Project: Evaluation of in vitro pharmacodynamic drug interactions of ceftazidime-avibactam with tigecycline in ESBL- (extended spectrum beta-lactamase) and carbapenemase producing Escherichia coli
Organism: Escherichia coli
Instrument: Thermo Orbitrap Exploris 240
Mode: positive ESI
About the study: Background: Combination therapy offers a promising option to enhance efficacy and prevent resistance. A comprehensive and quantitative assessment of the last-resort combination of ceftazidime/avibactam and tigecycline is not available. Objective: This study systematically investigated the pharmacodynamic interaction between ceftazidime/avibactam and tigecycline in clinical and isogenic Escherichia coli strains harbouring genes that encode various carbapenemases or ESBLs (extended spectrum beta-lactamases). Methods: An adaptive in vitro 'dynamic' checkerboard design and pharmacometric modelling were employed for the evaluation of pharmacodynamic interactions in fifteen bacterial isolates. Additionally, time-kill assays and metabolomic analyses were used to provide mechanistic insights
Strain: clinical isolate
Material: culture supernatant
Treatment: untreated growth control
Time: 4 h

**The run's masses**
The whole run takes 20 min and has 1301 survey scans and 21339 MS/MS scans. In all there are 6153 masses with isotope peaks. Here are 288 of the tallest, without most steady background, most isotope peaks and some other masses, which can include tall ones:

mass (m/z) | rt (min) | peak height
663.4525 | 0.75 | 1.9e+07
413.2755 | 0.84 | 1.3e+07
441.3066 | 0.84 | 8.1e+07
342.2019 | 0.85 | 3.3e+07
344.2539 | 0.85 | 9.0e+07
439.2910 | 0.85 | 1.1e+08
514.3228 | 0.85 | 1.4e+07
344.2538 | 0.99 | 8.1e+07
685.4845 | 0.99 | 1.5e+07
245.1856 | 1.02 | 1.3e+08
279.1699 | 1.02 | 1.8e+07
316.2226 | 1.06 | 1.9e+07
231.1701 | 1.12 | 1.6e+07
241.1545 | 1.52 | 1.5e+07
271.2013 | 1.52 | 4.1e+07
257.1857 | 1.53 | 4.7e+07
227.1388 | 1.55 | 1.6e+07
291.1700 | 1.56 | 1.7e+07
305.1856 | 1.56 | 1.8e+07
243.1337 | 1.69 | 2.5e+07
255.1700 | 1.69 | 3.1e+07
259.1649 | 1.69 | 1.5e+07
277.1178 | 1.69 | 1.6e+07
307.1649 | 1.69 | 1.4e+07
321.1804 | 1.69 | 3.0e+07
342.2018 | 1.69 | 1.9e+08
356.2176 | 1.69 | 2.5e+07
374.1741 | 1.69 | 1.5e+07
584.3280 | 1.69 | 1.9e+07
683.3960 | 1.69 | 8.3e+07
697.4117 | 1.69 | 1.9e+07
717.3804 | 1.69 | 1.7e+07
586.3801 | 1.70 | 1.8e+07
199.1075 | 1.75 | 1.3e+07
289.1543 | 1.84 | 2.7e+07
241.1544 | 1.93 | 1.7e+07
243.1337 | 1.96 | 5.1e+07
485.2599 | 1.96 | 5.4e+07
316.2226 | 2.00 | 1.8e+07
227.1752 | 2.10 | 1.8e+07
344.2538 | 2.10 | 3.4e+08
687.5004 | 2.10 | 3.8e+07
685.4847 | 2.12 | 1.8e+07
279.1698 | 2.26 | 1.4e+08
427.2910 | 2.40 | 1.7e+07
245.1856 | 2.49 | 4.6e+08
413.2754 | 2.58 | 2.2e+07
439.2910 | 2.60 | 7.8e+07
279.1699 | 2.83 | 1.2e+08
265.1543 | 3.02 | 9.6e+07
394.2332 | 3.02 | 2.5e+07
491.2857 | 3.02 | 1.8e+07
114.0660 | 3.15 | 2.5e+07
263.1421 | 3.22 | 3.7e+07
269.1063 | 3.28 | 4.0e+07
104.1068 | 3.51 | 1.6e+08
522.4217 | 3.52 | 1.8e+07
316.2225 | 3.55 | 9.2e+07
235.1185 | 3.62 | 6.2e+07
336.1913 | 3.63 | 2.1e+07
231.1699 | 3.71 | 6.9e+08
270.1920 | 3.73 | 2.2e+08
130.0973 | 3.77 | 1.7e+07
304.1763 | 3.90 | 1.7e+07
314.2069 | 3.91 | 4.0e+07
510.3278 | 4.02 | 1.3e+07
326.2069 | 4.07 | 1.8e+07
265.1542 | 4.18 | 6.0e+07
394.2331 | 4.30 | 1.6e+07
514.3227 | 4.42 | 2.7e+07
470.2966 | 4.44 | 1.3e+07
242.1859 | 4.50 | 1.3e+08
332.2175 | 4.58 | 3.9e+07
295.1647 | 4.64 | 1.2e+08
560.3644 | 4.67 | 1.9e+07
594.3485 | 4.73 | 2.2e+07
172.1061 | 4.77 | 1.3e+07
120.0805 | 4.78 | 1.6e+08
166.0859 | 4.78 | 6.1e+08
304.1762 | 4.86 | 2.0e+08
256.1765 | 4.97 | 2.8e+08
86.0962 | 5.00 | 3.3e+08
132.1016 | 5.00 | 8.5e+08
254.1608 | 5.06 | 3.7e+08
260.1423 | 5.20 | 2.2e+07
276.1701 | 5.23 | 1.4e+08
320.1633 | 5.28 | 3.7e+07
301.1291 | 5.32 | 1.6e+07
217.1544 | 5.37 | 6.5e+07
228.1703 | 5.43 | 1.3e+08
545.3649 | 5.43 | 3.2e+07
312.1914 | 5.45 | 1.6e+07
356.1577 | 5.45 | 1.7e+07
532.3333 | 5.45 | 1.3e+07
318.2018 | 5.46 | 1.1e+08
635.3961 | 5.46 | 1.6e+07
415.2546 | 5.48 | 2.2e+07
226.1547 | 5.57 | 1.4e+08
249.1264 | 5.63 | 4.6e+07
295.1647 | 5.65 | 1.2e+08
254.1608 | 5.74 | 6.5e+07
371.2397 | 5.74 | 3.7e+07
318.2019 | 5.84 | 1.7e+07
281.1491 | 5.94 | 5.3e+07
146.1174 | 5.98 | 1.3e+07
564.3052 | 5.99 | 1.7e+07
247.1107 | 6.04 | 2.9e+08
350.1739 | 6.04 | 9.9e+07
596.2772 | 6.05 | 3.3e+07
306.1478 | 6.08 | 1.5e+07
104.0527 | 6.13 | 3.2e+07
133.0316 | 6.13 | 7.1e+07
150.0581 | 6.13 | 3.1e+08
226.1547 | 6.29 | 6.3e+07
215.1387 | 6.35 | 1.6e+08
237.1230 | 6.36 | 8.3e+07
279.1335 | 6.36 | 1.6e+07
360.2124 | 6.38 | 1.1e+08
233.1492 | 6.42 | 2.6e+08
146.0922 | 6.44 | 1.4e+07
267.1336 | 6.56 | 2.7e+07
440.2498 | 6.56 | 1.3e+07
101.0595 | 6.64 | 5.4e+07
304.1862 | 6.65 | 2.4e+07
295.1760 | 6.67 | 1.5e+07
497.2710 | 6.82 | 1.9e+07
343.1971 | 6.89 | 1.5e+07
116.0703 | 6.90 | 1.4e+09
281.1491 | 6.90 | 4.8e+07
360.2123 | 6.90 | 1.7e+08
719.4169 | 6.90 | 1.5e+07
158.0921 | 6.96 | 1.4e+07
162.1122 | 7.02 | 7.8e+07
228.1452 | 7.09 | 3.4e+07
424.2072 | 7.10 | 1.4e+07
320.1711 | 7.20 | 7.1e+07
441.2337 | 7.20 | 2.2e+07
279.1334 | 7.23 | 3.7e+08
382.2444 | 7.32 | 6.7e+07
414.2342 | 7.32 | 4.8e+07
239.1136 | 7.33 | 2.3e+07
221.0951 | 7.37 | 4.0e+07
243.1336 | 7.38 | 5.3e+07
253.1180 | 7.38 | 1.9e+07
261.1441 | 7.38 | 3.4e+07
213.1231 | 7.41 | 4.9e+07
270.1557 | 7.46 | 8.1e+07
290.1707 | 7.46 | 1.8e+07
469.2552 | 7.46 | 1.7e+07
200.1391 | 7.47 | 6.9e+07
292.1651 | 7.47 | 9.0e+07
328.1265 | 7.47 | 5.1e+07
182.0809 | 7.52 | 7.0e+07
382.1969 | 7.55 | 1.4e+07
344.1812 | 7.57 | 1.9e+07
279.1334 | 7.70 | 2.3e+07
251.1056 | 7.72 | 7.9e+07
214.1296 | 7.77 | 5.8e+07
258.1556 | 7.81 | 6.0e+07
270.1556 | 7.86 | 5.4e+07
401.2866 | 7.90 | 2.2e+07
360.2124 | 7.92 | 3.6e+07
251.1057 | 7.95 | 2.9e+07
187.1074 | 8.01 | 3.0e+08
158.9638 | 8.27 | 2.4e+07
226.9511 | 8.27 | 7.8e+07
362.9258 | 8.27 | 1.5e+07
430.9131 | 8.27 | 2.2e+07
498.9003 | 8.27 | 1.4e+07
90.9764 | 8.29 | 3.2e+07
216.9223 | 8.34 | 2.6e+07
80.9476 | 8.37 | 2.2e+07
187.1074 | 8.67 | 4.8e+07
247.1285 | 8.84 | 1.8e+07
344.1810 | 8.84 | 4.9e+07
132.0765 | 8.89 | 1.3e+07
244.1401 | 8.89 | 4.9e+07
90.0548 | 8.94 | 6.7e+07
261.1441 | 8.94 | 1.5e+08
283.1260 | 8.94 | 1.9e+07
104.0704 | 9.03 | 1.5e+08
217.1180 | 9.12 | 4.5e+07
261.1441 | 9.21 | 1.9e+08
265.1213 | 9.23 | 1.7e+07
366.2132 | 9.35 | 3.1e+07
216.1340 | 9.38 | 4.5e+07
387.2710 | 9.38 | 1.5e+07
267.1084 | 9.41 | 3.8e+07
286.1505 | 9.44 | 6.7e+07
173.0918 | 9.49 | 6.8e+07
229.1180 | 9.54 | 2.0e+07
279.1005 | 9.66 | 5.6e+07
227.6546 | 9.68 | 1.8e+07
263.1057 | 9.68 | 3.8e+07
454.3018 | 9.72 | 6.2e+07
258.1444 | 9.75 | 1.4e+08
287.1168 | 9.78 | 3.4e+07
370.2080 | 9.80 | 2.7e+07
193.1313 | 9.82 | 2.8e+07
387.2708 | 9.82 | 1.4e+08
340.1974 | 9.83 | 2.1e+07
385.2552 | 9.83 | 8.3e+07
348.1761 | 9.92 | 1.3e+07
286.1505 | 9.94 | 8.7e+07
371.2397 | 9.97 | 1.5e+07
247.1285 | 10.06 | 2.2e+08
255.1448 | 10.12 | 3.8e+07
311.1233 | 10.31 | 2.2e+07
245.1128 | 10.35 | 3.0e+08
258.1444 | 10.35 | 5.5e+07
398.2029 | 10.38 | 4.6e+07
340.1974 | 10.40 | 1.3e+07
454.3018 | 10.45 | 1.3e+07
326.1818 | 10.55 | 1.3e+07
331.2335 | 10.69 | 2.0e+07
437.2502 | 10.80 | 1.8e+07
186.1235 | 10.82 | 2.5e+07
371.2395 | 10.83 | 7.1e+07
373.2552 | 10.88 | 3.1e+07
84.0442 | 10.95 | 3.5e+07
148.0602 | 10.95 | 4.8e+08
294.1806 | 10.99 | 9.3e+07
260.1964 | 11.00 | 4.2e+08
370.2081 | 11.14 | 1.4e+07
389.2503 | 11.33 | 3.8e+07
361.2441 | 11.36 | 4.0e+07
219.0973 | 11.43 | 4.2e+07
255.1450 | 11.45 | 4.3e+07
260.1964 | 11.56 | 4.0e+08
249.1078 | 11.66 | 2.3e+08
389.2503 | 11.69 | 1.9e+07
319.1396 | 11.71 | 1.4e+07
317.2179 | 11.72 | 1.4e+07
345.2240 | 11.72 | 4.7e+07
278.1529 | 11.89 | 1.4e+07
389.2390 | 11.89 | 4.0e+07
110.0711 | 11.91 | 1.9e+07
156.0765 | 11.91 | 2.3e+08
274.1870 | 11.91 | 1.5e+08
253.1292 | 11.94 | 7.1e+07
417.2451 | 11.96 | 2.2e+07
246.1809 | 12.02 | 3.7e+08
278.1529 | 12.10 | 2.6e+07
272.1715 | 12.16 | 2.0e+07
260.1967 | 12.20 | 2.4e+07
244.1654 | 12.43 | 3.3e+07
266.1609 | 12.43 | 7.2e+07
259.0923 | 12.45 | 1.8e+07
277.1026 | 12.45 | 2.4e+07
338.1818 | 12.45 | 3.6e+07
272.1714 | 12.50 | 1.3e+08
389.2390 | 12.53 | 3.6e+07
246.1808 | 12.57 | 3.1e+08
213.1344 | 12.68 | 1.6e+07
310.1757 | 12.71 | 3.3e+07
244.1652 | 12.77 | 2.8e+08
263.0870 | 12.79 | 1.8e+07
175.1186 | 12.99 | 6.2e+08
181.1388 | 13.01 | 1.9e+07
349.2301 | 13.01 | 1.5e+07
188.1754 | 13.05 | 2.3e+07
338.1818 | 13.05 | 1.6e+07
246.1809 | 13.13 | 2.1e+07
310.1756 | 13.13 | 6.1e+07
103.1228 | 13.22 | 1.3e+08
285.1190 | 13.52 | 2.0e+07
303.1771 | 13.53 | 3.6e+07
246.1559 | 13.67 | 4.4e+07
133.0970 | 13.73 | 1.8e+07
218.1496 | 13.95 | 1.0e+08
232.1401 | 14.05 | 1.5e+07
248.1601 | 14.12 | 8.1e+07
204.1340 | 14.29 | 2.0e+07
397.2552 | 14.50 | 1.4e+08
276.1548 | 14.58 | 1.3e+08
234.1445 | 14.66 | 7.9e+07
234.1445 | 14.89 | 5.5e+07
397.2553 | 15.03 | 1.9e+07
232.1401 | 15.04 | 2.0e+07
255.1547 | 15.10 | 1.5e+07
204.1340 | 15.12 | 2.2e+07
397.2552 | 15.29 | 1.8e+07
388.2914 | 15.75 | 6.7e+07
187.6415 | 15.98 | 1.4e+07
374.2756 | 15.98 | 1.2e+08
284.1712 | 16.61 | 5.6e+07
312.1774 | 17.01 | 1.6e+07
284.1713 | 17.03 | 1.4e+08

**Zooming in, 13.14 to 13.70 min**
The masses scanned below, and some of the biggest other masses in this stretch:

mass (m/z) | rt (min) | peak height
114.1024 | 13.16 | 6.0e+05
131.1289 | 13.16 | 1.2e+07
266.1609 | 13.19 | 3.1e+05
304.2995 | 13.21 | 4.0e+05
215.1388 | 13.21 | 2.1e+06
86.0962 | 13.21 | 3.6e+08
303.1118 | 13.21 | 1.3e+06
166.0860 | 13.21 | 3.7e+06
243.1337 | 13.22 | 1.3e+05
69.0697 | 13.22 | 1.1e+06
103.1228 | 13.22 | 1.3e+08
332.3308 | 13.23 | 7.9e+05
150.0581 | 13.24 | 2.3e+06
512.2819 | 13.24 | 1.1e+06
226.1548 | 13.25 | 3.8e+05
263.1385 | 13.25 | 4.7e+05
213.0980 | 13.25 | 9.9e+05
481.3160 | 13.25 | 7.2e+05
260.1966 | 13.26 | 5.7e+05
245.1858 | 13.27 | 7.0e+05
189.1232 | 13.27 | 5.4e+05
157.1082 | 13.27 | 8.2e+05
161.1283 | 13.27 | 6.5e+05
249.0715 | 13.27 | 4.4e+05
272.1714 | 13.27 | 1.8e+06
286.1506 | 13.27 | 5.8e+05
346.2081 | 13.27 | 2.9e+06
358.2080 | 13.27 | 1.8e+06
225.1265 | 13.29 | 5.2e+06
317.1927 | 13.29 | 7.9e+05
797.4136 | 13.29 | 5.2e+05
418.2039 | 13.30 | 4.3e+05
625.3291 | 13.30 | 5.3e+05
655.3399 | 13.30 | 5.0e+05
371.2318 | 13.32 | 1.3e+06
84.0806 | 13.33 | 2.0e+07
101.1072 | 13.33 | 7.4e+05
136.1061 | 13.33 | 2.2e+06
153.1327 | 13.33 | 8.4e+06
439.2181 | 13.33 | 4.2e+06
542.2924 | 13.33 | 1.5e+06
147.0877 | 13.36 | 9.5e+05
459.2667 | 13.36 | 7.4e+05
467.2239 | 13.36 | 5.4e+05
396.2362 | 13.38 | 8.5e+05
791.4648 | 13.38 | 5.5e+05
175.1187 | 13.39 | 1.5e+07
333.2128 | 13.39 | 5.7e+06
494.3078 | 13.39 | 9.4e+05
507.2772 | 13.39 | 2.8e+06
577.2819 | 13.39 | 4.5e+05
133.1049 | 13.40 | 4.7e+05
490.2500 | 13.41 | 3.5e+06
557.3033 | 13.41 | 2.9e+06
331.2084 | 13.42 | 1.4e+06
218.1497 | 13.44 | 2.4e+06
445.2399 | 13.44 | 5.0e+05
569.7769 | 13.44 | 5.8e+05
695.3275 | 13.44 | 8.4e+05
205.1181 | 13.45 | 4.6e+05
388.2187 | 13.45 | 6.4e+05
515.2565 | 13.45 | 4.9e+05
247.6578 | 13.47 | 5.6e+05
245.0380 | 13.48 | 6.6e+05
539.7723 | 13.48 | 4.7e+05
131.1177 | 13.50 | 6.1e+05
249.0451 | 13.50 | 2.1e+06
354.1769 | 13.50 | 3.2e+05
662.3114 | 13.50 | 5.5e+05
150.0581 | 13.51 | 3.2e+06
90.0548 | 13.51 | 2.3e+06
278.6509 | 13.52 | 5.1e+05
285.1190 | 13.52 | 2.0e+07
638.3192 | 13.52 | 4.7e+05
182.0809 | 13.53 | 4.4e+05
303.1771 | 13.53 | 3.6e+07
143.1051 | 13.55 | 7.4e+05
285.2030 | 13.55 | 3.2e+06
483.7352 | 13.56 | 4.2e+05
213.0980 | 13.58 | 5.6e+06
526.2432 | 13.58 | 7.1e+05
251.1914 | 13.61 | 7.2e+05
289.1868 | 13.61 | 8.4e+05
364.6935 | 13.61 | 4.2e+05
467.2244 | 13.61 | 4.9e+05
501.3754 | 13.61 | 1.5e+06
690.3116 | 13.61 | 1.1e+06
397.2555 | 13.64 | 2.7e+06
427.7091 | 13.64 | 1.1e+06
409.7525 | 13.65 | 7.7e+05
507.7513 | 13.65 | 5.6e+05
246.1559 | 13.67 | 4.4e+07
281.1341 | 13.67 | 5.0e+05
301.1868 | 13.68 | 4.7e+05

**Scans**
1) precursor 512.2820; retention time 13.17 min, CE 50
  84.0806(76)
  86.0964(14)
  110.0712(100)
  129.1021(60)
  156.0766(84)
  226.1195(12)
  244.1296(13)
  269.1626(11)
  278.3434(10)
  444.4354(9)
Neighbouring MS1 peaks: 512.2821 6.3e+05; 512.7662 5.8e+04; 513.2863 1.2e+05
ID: Ion C22H38N7O7+, likely [M+H]+ of C22H37N7O7; structure open. Estimated probability 1.00. Class: Polypeptides.
Fragment ions: 226.1195 = C12H18O4+•; 156.0766 = C6H10N3O2+; 129.1021 = C6H13N2O+; 110.0712 = C5H8N3+; 86.0964 = C5H12N+; 84.0806 = C5H10N+

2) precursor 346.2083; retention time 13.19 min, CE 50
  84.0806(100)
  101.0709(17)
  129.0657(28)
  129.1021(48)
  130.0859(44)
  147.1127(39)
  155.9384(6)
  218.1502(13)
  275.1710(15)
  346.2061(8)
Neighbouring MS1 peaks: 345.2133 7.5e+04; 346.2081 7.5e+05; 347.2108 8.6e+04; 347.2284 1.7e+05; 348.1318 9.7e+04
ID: Ion C14H28N5O5+, likely [M+H]+ of C14H27N5O5; structure open. Estimated probability 0.99. Class: Polypeptides.
Chance of each structure for C14H27N5O5 [M+H]+: 0.18 CC(N)C(=O)NCC(=O)NC(C)C(=O)NC(CCCCN)C(=O)O (in silico); 0.82 none of these
Fragment ions: 346.2061 = C14H28N5O5+ precursor; 275.1710 = C11H23N4O4+ loss of C3H5NO; 218.1502 = C9H20N3O3+; 147.1127 = C6H15N2O2+; 130.0859 = C6H12NO2+; 129.1021 = C6H13N2O+; 129.0657 = C5H9N2O2+; 101.0709 = C4H9N2O+; 84.0806 = C5H10N+

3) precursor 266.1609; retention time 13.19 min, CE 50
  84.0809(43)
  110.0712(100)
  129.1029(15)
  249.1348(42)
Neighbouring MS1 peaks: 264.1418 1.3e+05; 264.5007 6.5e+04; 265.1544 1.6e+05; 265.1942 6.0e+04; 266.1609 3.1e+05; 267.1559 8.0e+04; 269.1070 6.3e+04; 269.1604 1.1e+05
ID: Ion formula C12H20N5O2+; adduct and structure open. Estimated probability 0.95. Class: Carboxylic acids and derivatives.
Fragment ions: 249.1348 = C12H17N4O2+ loss of NH3; 129.1029 = C6H13N2O+; 110.0712 = C5H8N3+; 84.0809 = C5H10N+

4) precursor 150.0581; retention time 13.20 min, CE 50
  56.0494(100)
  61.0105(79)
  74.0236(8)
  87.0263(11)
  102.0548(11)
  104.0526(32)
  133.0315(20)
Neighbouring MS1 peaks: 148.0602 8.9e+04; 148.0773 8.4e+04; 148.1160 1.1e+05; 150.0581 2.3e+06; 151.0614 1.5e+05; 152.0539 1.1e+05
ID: [M+H]+, C5H11NO2S, CSCCC(N)C(=O)O, Methionine [level 2].
Fragment ions: 133.0315 = C5H9O2S+ loss of NH3; 104.0526 = C4H10NS+ loss of CH2O2; 102.0548 = C4H8NO2+ loss of CH4S; 87.0263 = C4H7S+ loss of CH5NO2; 74.0236 = C2H4NO2+ loss of C3H8S; 61.0105 = C2H5S+ loss of C3H7NO2; 56.0494 = C3H6N+ loss of C2H6O2S

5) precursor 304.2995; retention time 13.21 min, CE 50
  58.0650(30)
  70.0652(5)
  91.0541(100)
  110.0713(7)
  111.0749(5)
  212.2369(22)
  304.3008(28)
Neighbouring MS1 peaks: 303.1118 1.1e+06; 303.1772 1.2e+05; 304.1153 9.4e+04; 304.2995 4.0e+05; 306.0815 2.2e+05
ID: Ion formula C21H38N+; adduct and structure open. Estimated probability 1.00. Class: Benzene and substituted derivatives.
Fragment ions: 304.3008 = C21H38N+ precursor; 212.2369 = C14H30N+ loss of C7H8; 91.0541 = C7H7+; 70.0652 = C4H8N+; 58.0650 = C3H8N+

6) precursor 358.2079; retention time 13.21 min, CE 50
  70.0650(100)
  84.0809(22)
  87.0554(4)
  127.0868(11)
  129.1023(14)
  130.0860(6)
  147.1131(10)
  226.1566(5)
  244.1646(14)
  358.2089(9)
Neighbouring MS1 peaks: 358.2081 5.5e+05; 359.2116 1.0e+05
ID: Ion C15H28N5O5+, likely [M+H]+ of C15H27N5O5; structure open. Estimated probability 0.98. Class: Polypeptides.
Fragment ions: 358.2089 = C15H28N5O5+ precursor; 244.1646 = C11H22N3O3+; 147.1131 = C6H15N2O2+; 130.0860 = C6H12NO2+; 129.1023 = C6H13N2O+; 127.0868 = C6H11N2O+; 87.0554 = C3H7N2O+; 84.0809 = C5H10N+; 70.0650 = C4H8N+

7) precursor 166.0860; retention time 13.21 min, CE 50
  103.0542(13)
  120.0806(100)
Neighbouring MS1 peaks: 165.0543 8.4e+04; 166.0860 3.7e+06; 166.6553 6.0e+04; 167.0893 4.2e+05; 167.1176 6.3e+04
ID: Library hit: Phenylalanine; C9H11NO2; [M+H]+; NC(Cc1ccccc1)C(=O)O. (Organic acids and derivatives > Carboxylic acids and derivatives).
Fragment ions: 120.0806 = C8H10N+ loss of CH2O2; 103.0542 = C8H7+ loss of CH5NO2

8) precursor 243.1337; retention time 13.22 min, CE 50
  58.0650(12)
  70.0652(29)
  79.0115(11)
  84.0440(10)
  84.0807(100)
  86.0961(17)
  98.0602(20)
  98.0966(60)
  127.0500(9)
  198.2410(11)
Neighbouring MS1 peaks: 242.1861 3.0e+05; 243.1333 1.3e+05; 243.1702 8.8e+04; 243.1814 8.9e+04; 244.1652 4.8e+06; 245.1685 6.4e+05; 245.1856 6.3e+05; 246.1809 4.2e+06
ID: Ion formula C11H19N2O4+; adduct and structure open. Estimated probability 0.99.
Fragment ions: 127.0500 = C5H7N2O2+; 98.0966 = C6H12N+; 98.0602 = C5H8NO+; 86.0961 = C5H12N+; 84.0807 = C5H10N+; 84.0440 = C4H6NO+; 70.0652 = C4H8N+; 58.0650 = C3H8N+

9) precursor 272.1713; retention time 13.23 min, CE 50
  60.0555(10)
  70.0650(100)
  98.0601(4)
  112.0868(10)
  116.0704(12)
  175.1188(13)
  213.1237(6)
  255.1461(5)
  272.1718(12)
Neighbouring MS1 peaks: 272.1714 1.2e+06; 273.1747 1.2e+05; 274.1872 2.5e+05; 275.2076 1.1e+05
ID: Ion C11H22N5O3+, likely [M+H]+ of C11H21N5O3; structure open. Estimated probability 0.99. Class: Carboxylic acids and derivatives.
Chance of each structure for C11H21N5O3 [M+H]+: 0.40 NC(N)=NCCCC(N)C(=O)N1CCCC1C(=O)O; 0.07 Prolylarginine, N=C(N)NCCCC(NC(=O)C1CCCN1)C(=O)O; 0.53 none of these
Fragment ions: 272.1718 = C11H22N5O3+ precursor; 213.1237 = C10H17N2O3+ loss of CH5N3; 175.1188 = C6H15N4O2+ loss of C5H7NO; 116.0704 = C5H10NO2+; 112.0868 = C5H10N3+; 98.0601 = C5H8NO+; 70.0650 = C4H8N+

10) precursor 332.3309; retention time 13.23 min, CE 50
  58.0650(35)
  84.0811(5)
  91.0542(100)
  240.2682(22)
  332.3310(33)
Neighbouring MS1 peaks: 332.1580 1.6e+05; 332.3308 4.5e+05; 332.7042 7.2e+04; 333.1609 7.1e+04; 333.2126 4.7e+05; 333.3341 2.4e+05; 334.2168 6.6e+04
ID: Ion formula C23H42N+; adduct and structure open. Estimated probability 1.00.
Fragment ions: 332.3310 = C23H42N+ precursor; 240.2682 = C16H34N+ loss of C7H8; 91.0542 = C7H7+; 84.0811 = C5H10N+; 58.0650 = C3H8N+

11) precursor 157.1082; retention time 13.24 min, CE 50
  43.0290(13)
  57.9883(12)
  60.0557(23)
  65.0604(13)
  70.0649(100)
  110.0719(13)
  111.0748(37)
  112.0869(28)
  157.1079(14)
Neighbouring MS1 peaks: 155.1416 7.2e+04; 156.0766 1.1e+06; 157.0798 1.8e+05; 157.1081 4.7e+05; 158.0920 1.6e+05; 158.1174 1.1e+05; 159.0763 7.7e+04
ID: Ion formula C6H13N4O+; adduct and structure open. Estimated probability 1.00. Class: Carboxylic acids and derivatives.
Fragment ions: 157.1079 = C6H13N4O+ precursor; 112.0869 = C5H10N3+ loss of CH3NO; 110.0719 = C5H8N3+ loss of CH5NO; 70.0649 = C4H8N+ loss of C2H5N3O

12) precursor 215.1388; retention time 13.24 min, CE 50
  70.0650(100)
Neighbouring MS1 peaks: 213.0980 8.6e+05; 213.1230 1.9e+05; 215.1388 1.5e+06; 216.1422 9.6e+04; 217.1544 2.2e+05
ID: Ion formula C10H19N2O3+; adduct and structure open. Estimated probability 1.00. Class: Carboxylic acids and derivatives. May be an in-source fragment.
Fragment ions: 70.0650 = C4H8N+

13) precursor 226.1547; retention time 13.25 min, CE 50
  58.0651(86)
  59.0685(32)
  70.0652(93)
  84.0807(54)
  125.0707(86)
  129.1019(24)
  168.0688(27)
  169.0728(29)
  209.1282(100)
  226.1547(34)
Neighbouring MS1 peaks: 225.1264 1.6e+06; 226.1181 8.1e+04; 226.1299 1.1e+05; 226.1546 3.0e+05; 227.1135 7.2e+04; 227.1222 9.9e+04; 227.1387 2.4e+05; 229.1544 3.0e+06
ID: Ion C11H20N3O2+, likely [M+H]+ of C11H19N3O2; structure open. Estimated probability 0.73.
Chance of each structure for C11H19N3O2 [M+H]+: 0.45 NCCCCC1NC(=O)C2CCCN2C1=O; 0.55 none of these
Fragment ions: 226.1547 = C11H20N3O2+ precursor; 209.1282 = C11H17N2O2+ loss of NH3; 129.1019 = C6H13N2O+ loss of C5H7NO; 125.0707 = C6H9N2O+; 84.0807 = C5H10N+; 70.0652 = C4H8N+; 58.0651 = C3H8N+

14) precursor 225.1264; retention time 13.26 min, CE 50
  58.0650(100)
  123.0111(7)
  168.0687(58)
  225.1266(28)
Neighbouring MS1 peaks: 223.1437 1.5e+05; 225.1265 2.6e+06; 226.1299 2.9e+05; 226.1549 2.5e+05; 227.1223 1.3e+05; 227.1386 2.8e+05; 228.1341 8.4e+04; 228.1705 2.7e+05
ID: Ion formula C8H21N2O3S+; adduct and structure open. Estimated probability 1.00. Class: Organic sulfonic acids and derivatives.
Fragment ions: 225.1266 = C8H21N2O3S+ precursor; 168.0687 = C5H14NO3S+ loss of C3H7N; 123.0111 = C3H7O3S+; 58.0650 = C3H8N+

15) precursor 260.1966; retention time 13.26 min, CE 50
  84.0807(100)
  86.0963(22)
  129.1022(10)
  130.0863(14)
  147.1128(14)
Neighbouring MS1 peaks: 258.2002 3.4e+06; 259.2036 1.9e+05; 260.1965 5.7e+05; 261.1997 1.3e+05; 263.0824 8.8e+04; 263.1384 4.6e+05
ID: [M+H]+ of H-Lys-Leu-OH (C12H25N3O3); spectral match. CC(C)CC(NC(=O)C(N)CCCCN)C(=O)O Alternative with the same formula: Lysyl-Isoleucine (CCC(C)C(NC(=O)C(N)CCCCN)C(=O)O).
Fragment ions: 147.1128 = C6H15N2O2+; 130.0863 = C6H12NO2+; 129.1022 = C6H13N2O+; 86.0963 = C5H12N+; 84.0807 = C5H10N+

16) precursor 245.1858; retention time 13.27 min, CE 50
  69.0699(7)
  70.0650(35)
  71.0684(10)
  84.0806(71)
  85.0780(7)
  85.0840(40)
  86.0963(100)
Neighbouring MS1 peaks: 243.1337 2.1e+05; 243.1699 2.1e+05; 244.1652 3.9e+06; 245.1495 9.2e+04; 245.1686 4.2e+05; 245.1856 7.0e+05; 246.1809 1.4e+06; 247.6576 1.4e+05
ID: Ion C12H25N2O3+, likely [M+H]+ of C12H24N2O3; structure open. Estimated probability 0.96. Class: Carboxylic acids and derivatives.
Fragment ions: 86.0963 = C5H12N+; 84.0806 = C5H10N+; 70.0650 = C4H8N+; 69.0699 = C5H9+

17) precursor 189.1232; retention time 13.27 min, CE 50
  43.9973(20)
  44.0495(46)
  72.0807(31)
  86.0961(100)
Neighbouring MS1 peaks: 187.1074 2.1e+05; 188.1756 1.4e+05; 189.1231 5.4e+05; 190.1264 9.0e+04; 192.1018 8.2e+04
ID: Ion formula C8H17N2O3+; adduct and structure open. Estimated probability 0.99. Class: Carboxylic acids and derivatives. May be an in-source fragment.
Fragment ions: 86.0961 = C5H12N+; 72.0807 = C4H10N+; 44.0495 = C2H6N+

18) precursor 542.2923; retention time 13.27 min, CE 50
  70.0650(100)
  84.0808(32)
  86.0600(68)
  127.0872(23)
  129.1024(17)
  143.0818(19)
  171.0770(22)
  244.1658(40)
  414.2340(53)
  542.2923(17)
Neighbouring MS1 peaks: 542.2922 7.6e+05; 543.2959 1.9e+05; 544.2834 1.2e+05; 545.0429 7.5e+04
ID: Ion C23H40N7O8+, likely [M+H]+ of C23H39N7O8; structure open. Estimated probability 0.99.
Chance of each structure for C23H39N7O8 [M+H]+: 0.12 CC(NC(=O)CN)C(=O)N1CC(O)CC1C(=O)NCC(=O)N1CCCC1C(=O)NC(CCCCN)C(=O)O (in silico); 0.88 none of these
Fragment ions: 542.2923 = C23H40N7O8+ precursor; 414.2340 = C18H32N5O6+; 244.1658 = C11H22N3O3+; 171.0770 = C7H11N2O3+; 143.0818 = C6H11N2O2+; 129.1024 = C6H13N2O+; 127.0872 = C6H11N2O+; 86.0600 = C4H8NO+; 84.0808 = C5H10N+; 70.0650 = C4H8N+

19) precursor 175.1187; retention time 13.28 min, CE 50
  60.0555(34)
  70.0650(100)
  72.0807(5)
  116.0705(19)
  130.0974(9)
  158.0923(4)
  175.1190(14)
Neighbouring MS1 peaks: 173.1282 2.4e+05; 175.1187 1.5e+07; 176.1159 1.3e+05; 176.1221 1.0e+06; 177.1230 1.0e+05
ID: Arginine, C6H14N4O2, [M+H]+, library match (level 2). SMILES N=C(N)NCCCC(N)C(=O)O.
Fragment ions: 175.1190 = C6H15N4O2+ precursor; 158.0923 = C6H12N3O2+ loss of NH3; 130.0974 = C5H12N3O+ loss of CH3NO; 116.0705 = C5H10NO2+ (piece *CCCC(N)C(=O)O); 72.0807 = C4H10N+; 70.0650 = C4H8N+

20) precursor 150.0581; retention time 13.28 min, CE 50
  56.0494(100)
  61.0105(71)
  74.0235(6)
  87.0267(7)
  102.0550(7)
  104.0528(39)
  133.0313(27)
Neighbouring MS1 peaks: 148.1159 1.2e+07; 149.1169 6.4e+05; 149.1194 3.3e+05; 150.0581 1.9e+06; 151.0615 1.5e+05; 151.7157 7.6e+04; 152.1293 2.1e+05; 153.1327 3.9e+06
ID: C5H11NO2S, seen as [M+H]+. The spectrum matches Methionine, NC(CCSC)C(=O)O (MSI level 2). Belongs to Organic acids and derivatives > Carboxylic acids and derivatives.
Fragment ions: 133.0313 = C5H9O2S+ loss of NH3; 104.0528 = C4H10NS+ loss of CH2O2; 102.0550 = C4H8NO2+ loss of CH4S; 61.0105 = C2H5S+ loss of C3H7NO2; 56.0494 = C3H6N+ loss of C2H6O2S

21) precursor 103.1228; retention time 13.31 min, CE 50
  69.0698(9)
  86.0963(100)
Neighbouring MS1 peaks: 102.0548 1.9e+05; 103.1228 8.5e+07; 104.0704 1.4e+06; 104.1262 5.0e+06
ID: [M+H]+ of C5H14N2: Cadaverine, NCCCCCN. Estimated probability 0.91. Class: Organonitrogen compounds.
Chance of each structure for C5H14N2 [M+H]+: 0.91 Cadaverine, NCCCCCN; 0.09 none of these
Fragment ions: 86.0963 = C5H12N+ loss of NH3

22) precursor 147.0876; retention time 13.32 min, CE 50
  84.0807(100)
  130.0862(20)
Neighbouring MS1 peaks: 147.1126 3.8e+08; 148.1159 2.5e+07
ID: Fragments with one fitting formula: 130.0862 C6H12NO2+, 84.0807 C5H10N+. Commonly read as 84.0807 (lysine or pipecolate immonium), though other structures fit. No confident formula. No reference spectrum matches. The spectrum may be mixed.

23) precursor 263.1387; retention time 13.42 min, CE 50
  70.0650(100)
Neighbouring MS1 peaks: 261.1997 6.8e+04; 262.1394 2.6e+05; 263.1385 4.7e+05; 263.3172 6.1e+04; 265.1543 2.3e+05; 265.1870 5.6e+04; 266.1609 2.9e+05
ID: Ion C14H19N2O3+, likely [M+H]+ of C14H18N2O3; structure open. Estimated probability 0.81.
Fragment ions: 70.0650 = C4H8N+

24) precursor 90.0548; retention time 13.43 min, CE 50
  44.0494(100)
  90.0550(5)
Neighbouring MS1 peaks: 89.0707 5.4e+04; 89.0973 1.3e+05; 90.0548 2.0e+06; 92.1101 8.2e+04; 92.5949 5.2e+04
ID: [M+H]+ of C3H7NO2; best candidate, uncertain: Alanine, CC(N)C(=O)O. Estimated probability 0.51. Class: Carboxylic acids and derivatives.
Chance of each structure for C3H7NO2 [M+H]+: 0.51 Alanine, CC(N)C(=O)O; 0.13 Sarcosine, CNCC(=O)O; 0.36 none of these
Fragment ions: 90.0550 = C3H8NO2+ precursor; 44.0494 = C2H6N+ loss of CH2O2

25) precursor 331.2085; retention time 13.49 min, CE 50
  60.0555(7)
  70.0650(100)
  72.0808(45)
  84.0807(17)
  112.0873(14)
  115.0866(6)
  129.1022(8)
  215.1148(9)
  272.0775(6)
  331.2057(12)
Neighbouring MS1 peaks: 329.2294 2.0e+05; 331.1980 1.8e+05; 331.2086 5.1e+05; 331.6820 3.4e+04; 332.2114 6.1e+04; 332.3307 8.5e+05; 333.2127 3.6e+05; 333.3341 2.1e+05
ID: [M+H]+ of C13H26N6O4; a weak lead is Arg-Val-Gly, CC(C)C(NC(=O)C(N)CCCN=C(N)N)C(=O)NCC(=O)O or something close to it. Estimated probability 0.51. Class: Carboxylic acids and derivatives.
Chance of each structure for C13H26N6O4 [M+H]+: 0.27 Arg-Val-Gly, CC(C)C(NC(=O)C(N)CCCN=C(N)N)C(=O)NCC(=O)O; 0.73 none of these
Fragment ions: 331.2057 = C13H27N6O4+ precursor; 129.1022 = C6H13N2O+; 115.0866 = C5H11N2O+; 112.0873 = C5H10N3+; 84.0807 = C5H10N+; 72.0808 = C4H10N+; 70.0650 = C4H8N+

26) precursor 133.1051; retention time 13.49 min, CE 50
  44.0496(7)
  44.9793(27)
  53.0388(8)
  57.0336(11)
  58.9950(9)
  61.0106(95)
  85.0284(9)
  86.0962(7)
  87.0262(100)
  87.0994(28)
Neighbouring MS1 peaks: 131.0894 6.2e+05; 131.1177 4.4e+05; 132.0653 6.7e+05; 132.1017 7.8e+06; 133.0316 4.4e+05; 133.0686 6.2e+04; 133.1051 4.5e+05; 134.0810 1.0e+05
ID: Ion formula C6H14NO2+; adduct and structure open. The selected precursor is its M+1 isotope peak. The spectrum may be mixed.

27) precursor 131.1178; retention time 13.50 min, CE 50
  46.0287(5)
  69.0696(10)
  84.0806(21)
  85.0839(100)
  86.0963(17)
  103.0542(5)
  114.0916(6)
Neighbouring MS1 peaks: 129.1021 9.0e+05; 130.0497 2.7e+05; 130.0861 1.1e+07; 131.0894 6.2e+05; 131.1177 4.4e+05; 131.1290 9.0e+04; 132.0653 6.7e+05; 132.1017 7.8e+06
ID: Ion formula C6H15N2O+; adduct and structure open. Much of the strong signal is not assigned to this ion. The spectrum may be mixed.

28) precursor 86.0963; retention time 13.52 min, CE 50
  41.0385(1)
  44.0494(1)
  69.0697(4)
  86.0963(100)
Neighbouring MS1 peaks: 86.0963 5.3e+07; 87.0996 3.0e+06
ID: This mass peaks at the same time as that of scan 21, and the two masses fit one molecule, C5H14N2, as [M+H]+ there and [M+H-NH3]+ here. So this ion is probably C5H12N+.
Chance of each structure for C5H11N [M+H]+: 0.34 Piperidine, C1CCNCC1; 0.66 none of these
Fragment ions: 86.0963 = C5H12N+ precursor; 69.0697 = C5H9+ loss of NH3; 44.0494 = C2H6N+ loss of C3H6; 41.0385 = C3H5+ loss of C2H7N

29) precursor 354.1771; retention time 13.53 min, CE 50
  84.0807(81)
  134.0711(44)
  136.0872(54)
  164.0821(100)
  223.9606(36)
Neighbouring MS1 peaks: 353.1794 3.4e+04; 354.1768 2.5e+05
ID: Ion C15H24N5O5+, likely [M+H]+ of C15H23N5O5; structure open. This scan alone may not settle the call. Estimated probability 0.71.
Fragment ions: 164.0821 = C8H10N3O+; 136.0872 = C7H10N3+; 134.0711 = C7H8N3+; 84.0807 = C5H10N+

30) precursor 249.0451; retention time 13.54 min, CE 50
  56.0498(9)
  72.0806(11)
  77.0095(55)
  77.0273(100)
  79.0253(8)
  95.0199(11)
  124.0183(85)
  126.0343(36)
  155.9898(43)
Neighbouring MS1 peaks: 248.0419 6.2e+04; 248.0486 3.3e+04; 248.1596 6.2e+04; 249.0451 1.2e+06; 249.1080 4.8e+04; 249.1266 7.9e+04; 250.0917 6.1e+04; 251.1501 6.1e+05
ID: Fragments with one fitting formula: 56.0498 C3H6N+. No confident formula. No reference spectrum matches.

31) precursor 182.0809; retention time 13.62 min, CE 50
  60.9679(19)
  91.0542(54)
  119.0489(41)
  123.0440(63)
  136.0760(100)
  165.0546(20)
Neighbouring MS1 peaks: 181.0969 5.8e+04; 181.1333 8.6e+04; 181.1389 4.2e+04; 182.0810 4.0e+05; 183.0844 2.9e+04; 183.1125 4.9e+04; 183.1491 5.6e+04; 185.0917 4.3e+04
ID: Tyrosine, C9H11NO3, [M+H]+, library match (level 2). SMILES c1cc(CC(N)C(=O)O)ccc1O. Class: Organic acids and derivatives / Carboxylic acids and derivatives.
Fragment ions: 165.0546 = C9H9O3+ loss of NH3; 136.0760 = C8H10NO+ loss of CH2O2; 123.0440 = C7H7O2+ loss of C2H5NO; 119.0489 = C8H7O+ loss of CH5NO2; 91.0542 = C7H7+ loss of C2H5NO3

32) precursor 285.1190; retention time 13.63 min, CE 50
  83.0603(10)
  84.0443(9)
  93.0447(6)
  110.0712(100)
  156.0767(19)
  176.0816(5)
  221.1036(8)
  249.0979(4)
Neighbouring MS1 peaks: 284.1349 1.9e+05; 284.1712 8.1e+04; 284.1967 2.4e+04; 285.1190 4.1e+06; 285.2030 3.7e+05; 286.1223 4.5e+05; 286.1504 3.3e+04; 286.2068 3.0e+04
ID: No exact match. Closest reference: Ser-His, NC(CO)C(=O)NC(Cc1cnc[nH]1)C(=O)O ([M+H]+ 243.1088), shifted by +42.0106 (+C2H2O). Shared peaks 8, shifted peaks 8. So [M+H]+ of C11H16N4O5. The formula is firmer than the structure.
Fragment ions: 249.0979 = C11H13N4O3+ loss of 2 H2O; 221.1036 = C10H13N4O2+ loss of CH2O2 + H2O; 176.0816 = C9H10N3O+; 156.0767 = C6H10N3O2+; 110.0712 = C5H8N3+; 93.0447 = C5H5N2+; 84.0443 = C4H6NO+; 83.0603 = C4H7N2+

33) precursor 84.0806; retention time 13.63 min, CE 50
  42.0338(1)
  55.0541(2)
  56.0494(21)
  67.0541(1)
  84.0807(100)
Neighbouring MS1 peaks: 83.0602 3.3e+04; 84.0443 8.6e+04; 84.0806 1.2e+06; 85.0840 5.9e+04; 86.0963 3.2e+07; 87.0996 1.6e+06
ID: Ion formula C5H10N+; adduct and structure open. Estimated probability 1.00.
Fragment ions: 84.0807 = C5H10N+ precursor; 67.0541 = C5H7+ loss of NH3; 56.0494 = C3H6N+ loss of C2H4; 55.0541 = C4H7+ loss of CH3N; 42.0338 = C2H4N+ loss of C3H6

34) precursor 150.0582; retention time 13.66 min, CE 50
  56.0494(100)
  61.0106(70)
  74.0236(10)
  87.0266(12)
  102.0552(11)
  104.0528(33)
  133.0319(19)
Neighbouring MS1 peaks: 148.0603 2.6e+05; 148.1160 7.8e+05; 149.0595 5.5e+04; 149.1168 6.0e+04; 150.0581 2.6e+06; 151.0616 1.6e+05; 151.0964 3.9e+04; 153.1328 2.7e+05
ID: [M+H]+ of Methionine (C5H11NO2S); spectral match. CSCCC(N)C(=O)O.
Fragment ions: 133.0319 = C5H9O2S+ loss of NH3; 104.0528 = C4H10NS+ loss of CH2O2; 102.0552 = C4H8NO2+ loss of CH4S; 87.0266 = C4H7S+ loss of CH5NO2; 74.0236 = C2H4NO2+ loss of C3H8S; 61.0106 = C2H5S+ loss of C3H7NO2; 56.0494 = C3H6N+ loss of C2H6O2S

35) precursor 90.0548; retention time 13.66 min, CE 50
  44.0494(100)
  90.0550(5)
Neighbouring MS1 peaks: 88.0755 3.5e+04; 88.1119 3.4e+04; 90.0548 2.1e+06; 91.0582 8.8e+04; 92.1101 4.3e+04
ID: Ion formula C3H8NO2+; adduct and structure open. Estimated probability 1.00.
Chance of each structure for C3H7NO2 [M+H]+: 0.05 Alanine, CC(N)C(=O)O; 0.05 Sarcosine, CNCC(=O)O; 0.04 beta-Alanine, NCCC(=O)O; 0.86 none of these
Fragment ions: 90.0550 = C3H8NO2+ precursor; 44.0494 = C2H6N+ loss of CH2O2

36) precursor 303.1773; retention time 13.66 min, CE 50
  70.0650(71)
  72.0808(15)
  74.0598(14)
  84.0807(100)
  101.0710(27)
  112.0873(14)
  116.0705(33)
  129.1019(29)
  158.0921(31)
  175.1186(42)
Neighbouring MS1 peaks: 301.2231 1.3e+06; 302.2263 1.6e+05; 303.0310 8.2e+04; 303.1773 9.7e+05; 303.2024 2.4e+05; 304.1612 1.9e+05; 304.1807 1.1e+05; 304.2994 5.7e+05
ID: Ion formula C11H23N6O4+; adduct and structure open. Estimated probability 1.00. Class: Polypeptides.
Fragment ions: 175.1186 = C6H15N4O2+; 158.0921 = C6H12N3O2+; 129.1019 = C6H13N2O+; 116.0705 = C5H10NO2+; 112.0873 = C5H10N3+; 101.0710 = C4H9N2O+; 84.0807 = C5H10N+; 74.0598 = C3H8NO+; 72.0808 = C4H10N+; 70.0650 = C4H8N+

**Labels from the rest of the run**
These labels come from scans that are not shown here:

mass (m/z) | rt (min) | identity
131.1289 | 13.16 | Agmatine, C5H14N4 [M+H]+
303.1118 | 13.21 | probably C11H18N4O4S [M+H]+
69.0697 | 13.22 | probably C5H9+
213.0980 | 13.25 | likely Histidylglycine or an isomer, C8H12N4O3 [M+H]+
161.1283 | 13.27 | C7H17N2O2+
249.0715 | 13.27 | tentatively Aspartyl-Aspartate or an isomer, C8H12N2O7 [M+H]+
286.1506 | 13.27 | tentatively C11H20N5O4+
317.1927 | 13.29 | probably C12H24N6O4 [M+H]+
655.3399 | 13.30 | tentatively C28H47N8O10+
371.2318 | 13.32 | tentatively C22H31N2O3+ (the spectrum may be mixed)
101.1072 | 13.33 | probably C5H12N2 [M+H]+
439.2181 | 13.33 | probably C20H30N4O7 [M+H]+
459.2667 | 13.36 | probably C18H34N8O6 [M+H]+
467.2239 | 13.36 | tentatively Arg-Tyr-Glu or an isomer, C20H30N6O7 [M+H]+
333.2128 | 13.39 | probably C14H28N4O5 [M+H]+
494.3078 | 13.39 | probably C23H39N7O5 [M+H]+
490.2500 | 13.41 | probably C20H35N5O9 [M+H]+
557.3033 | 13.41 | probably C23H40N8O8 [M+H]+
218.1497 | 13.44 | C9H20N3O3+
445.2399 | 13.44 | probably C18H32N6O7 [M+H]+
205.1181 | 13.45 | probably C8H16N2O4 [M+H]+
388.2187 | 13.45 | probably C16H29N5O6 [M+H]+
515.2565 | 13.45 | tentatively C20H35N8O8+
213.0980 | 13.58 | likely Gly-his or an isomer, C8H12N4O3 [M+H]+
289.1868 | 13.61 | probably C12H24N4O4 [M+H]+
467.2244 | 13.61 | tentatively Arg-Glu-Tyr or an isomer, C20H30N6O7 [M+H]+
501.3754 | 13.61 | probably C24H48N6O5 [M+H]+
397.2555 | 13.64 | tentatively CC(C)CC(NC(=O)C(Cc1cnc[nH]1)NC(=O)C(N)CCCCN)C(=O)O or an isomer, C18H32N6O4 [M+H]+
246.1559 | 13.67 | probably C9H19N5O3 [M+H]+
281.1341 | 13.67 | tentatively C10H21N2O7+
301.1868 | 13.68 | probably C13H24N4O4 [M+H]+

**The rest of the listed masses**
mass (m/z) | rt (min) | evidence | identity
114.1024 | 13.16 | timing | probably [M+H-NH3]+ of the molecule that gives 131.1289 (Agmatine)
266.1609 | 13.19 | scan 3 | C12H20N5O2+
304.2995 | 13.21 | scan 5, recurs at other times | C21H38N+ (perhaps background, or a peak's tail)
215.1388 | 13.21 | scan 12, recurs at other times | C10H19N2O3+ (perhaps background, or a peak's tail)
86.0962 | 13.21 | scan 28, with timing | probably [M+H-NH3]+ of the molecule that gives 103.1228 (Cadaverine)
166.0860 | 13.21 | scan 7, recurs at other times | putatively Phenylalanine, C9H11NO2 [M+H]+ (perhaps background, or a peak's tail)
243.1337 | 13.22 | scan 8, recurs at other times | C11H19N2O4+ (perhaps background, or a peak's tail)
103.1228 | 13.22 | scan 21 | Cadaverine, C5H14N2 [M+H]+
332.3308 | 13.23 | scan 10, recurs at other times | C23H42N+ (perhaps background, or a peak's tail)
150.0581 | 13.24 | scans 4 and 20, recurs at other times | putatively Methionine, C5H11NO2S [M+H]+ (perhaps background, or a peak's tail)
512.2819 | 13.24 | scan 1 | probably C22H37N7O7 [M+H]+
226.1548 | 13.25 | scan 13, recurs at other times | probably C11H19N3O2 [M+H]+ (perhaps background, or a peak's tail)
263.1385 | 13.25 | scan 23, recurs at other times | probably C14H18N2O3 [M+H]+ (perhaps background, or a peak's tail)
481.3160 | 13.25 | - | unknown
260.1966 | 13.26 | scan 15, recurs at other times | putatively H-Lys-Leu-OH or an isomer, C12H25N3O3 [M+H]+ (perhaps background, or a peak's tail)
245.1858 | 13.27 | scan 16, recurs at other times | probably C12H24N2O3 [M+H]+ (perhaps background, or a peak's tail)
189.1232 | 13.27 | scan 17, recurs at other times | C8H17N2O3+ (perhaps background, or a peak's tail)
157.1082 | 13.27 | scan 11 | C6H13N4O+
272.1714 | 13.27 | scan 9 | probably C11H21N5O3 [M+H]+
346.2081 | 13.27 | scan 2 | probably C14H27N5O5 [M+H]+
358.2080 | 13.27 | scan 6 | probably C15H27N5O5 [M+H]+
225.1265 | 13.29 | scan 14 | C8H21N2O3S+
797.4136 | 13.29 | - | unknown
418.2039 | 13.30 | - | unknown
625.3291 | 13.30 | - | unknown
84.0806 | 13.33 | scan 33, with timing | probably [M+H-NH3]+ of the molecule that gives 101.1072 (C5H12N2)
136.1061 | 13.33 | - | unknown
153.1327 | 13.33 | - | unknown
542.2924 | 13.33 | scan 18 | probably C23H39N7O8 [M+H]+
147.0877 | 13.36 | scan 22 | unknown
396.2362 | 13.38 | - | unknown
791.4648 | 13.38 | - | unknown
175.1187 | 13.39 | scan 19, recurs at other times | putatively Arginine, C6H14N4O2 [M+H]+ (perhaps background, or a peak's tail)
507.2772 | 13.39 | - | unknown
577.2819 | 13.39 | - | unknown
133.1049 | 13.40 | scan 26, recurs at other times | perhaps an isotope peak of C6H14NO2+ (perhaps background, or a peak's tail)
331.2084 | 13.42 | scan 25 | tentatively Arg-Val-Gly or an isomer, C13H26N6O4 [M+H]+
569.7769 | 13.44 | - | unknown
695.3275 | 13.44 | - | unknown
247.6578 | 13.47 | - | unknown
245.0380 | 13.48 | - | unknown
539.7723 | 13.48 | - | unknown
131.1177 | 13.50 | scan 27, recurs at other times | probably C6H15N2O+ (the spectrum may be mixed) (perhaps background, or a peak's tail)
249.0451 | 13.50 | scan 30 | unknown
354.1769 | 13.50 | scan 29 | probably C15H23N5O5 [M+H]+
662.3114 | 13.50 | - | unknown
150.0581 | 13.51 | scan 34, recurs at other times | putatively Methionine, C5H11NO2S [M+H]+ (perhaps background, or a peak's tail)
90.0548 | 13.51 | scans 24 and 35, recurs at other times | tentatively Alanine, C3H7NO2 [M+H]+ (perhaps background, or a peak's tail)
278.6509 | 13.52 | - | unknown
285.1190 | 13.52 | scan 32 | probably C11H16N4O5 [M+H]+
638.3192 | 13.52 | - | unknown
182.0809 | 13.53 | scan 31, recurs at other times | putatively Tyrosine, C9H11NO3 [M+H]+ (perhaps background, or a peak's tail)
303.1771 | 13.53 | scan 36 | C11H23N6O4+
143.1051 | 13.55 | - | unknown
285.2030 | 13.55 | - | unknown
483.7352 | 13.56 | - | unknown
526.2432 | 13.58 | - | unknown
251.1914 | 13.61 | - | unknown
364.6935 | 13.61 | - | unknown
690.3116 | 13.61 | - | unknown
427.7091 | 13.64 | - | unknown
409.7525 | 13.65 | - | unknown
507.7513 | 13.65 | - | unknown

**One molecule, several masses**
- At 13.16 min, 2 masses probably come from one molecule, Agmatine (C5H14N4): 131.1289 [M+H]+ and 114.1024 [M+H-NH3]+.
- At 13.22 min, 2 masses probably come from one molecule, Cadaverine (C5H14N2): 103.1228 [M+H]+ and 86.0962 [M+H-NH3]+.
- At 13.33 min, 2 masses probably come from one molecule, C5H12N2: 101.1072 [M+H]+ and 84.0806 [M+H-NH3]+.